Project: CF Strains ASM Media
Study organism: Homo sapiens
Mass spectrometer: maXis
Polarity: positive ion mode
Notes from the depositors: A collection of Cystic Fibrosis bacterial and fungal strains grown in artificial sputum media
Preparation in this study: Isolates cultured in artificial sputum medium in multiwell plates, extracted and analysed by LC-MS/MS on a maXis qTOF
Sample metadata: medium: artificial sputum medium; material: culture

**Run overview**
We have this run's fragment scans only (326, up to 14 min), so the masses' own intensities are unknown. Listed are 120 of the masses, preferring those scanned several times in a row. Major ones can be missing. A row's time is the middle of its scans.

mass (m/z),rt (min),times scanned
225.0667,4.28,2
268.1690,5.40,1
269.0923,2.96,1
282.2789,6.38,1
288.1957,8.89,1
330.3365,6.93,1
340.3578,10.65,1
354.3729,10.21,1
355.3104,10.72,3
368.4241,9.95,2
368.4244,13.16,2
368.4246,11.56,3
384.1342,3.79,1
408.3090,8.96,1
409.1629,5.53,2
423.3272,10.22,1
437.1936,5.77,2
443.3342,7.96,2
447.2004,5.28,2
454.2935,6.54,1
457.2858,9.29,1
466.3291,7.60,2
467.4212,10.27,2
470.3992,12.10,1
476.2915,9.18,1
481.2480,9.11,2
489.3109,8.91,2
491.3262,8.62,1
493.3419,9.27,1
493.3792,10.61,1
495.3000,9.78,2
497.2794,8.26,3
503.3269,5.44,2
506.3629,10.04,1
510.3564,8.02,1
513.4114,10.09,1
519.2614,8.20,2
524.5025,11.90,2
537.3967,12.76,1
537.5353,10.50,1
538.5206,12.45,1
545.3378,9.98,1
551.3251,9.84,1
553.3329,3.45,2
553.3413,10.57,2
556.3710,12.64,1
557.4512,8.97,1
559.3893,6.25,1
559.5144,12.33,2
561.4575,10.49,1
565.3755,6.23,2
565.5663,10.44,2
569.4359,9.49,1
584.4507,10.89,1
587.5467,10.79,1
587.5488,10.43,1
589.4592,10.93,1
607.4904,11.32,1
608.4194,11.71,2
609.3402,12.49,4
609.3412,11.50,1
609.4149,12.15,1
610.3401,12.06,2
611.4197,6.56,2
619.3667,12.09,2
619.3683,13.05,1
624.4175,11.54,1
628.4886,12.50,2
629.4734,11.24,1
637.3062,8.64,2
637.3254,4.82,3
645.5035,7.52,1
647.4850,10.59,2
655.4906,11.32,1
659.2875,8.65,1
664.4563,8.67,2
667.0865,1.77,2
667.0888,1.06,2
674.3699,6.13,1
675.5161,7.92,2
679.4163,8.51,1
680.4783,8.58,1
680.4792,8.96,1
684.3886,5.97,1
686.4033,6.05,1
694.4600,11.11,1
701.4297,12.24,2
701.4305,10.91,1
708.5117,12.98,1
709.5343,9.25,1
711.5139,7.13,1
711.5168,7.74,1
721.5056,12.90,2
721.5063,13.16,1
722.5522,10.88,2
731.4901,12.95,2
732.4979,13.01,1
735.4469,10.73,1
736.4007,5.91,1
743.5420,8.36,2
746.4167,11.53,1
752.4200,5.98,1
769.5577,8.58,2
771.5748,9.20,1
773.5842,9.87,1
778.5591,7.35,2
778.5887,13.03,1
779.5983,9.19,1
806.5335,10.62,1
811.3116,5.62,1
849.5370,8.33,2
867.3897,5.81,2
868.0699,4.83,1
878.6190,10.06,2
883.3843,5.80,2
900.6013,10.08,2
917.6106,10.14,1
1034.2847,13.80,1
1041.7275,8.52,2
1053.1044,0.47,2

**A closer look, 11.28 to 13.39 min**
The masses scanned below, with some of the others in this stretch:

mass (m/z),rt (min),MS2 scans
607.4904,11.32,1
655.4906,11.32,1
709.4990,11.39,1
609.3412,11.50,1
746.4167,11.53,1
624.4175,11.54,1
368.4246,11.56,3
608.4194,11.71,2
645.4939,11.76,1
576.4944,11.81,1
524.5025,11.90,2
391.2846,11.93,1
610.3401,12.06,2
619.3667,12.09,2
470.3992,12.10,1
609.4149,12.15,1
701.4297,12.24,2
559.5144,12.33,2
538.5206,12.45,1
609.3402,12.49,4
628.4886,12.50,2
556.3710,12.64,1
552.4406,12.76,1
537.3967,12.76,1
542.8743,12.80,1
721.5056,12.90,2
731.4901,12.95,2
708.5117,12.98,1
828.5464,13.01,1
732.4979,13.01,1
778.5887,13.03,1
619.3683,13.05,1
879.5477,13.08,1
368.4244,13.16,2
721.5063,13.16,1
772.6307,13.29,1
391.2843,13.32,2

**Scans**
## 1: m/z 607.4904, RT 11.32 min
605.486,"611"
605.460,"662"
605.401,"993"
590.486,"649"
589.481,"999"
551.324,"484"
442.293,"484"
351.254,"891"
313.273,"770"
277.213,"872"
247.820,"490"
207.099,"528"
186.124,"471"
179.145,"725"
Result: Ion formula probably C37H67O6+. This scan alone may not settle the call. Some main peaks are unassigned, so the spectrum may be mixed.

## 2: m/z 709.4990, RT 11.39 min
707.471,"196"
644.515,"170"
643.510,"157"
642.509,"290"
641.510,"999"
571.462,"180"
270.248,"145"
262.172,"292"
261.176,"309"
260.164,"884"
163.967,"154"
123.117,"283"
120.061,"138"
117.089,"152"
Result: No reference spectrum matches. Formula: undetermined. Low-mass fragments fit 123.117 C9H15+.

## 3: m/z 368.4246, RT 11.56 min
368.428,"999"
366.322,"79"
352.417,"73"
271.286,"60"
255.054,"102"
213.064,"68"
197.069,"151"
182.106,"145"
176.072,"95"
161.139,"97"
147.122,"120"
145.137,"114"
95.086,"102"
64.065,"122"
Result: Ion formula probably C25H54N+. This scan alone may not settle the call.

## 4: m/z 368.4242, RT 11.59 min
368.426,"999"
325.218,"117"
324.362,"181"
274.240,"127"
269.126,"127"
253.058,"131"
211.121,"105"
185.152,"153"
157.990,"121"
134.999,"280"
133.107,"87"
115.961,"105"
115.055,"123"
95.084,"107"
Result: Ion formula probably C25H54N+. This scan alone may not settle the call.

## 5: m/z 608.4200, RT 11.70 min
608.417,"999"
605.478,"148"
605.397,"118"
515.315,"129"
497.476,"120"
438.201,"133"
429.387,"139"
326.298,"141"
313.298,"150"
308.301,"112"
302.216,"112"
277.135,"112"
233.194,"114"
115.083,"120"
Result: Ion formula probably C38H55N3NaO2+. This ion alone may not settle the call.

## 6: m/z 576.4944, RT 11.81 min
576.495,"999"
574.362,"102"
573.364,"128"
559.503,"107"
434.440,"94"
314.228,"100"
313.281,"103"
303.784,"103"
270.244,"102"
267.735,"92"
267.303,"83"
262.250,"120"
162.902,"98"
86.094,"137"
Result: Ion formula probably C34H67NNaO4+. This ion alone may not settle the call.

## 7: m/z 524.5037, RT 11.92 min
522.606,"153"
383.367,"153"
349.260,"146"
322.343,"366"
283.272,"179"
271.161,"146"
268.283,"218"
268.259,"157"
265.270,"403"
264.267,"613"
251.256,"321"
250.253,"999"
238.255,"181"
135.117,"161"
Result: Tentatively the lipid Cer 33:1;O2 (C33H65NO3, [M+H]+). Some main peaks are unassigned, so the spectrum may be mixed.

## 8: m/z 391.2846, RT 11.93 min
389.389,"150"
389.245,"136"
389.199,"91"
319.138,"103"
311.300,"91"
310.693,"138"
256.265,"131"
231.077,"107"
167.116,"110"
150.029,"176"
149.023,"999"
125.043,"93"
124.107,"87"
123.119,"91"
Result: Ion formula probably C24H39O4+.

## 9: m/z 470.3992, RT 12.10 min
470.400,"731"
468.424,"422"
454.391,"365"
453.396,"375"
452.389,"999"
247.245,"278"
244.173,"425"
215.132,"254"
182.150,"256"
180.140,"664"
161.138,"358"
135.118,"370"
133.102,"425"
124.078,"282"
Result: Ion formula probably C31H52NO2+. Some main peaks are unassigned, so the spectrum may be mixed.

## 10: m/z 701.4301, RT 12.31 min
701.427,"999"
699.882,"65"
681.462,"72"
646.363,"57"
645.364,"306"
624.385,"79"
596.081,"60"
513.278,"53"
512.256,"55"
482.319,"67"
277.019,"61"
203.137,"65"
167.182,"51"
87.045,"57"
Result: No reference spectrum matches. Formula: undetermined. Precursor loses C4H8 to 645.364. Low-mass fragments fit 87.045 C4H7O2+.

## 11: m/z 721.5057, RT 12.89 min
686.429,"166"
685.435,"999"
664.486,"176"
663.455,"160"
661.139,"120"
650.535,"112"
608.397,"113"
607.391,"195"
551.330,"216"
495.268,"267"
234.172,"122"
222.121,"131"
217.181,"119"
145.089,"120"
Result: Ion formula probably C44H70N2O4P+. This ion alone may not settle the call.

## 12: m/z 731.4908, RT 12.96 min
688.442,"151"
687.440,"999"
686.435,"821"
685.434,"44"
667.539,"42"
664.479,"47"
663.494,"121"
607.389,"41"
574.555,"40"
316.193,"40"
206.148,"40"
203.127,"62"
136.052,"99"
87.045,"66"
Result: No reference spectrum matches. Formula: undetermined. Precursor loses C2H7N to 686.435. Low-mass fragments fit 87.045 C4H7O2+.

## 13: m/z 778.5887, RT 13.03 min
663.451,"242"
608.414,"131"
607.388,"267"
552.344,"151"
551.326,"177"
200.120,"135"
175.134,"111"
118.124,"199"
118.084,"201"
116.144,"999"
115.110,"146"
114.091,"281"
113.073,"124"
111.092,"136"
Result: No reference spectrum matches. Formula: undetermined. Low-mass fragments fit 118.124 C6H16NO+, 116.144 C7H18N+, 111.092 C6H11N2+.

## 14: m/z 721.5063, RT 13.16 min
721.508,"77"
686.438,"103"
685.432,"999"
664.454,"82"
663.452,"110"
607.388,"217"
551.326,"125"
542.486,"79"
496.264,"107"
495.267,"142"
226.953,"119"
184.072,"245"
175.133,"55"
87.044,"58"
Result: Ion formula probably C38H74O10P+. This scan alone may not settle the call. Some main peaks are unassigned, so the spectrum may be mixed.

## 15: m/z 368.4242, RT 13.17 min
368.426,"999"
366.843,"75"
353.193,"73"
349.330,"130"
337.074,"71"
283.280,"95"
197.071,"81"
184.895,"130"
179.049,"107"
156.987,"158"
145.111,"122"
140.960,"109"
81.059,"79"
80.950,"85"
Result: Ion formula probably C25H54N+. This scan alone may not settle the call.

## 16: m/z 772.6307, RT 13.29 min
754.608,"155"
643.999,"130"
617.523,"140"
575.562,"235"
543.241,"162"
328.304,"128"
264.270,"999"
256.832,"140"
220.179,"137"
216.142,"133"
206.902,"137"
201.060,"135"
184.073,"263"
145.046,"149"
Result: Ion C44H86NO9+, likely [M+H]+ of C44H85NO9; structure open. Estimated probability 0.74.

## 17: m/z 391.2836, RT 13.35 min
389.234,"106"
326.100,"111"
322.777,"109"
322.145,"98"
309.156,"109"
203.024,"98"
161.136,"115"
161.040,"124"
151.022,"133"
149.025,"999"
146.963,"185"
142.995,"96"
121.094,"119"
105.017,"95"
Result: Ion formula probably C24H39O4+. Some main peaks are unassigned, so the spectrum may be mixed.

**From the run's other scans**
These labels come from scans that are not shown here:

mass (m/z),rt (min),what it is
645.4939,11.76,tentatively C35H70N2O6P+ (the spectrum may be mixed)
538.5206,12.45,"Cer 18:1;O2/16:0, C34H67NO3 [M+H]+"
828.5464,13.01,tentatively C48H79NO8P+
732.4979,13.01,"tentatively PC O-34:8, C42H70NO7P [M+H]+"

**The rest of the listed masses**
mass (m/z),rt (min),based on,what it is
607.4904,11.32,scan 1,tentatively C37H67O6+ (the spectrum may be mixed)
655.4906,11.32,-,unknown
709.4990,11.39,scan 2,unknown
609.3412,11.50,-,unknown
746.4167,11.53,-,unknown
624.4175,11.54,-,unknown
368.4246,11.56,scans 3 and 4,tentatively C25H54N+
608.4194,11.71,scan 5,tentatively C38H55N3NaO2+
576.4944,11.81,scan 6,tentatively C34H67NNaO4+
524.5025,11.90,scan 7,"tentatively Cer 33:1;O2, C33H65NO3 [M+H]+ (the spectrum may be mixed)"
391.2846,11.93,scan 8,tentatively C24H39O4+
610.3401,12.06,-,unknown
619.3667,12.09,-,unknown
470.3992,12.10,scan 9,tentatively C31H52NO2+ (the spectrum may be mixed)
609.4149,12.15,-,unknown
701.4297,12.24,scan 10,unknown
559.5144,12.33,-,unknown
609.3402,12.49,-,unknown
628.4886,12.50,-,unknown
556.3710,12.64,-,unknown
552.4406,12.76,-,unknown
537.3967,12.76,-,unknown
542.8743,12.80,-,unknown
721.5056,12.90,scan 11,tentatively C44H70N2O4P+
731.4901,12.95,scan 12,unknown
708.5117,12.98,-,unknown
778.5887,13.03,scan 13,unknown
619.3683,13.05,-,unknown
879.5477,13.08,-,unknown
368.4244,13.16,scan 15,tentatively C25H54N+
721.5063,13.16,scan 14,tentatively C38H74O10P+ (the spectrum may be mixed)
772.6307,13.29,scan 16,probably C44H85NO9 [M+H]+
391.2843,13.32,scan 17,tentatively C24H39O4+ (the spectrum may be mixed)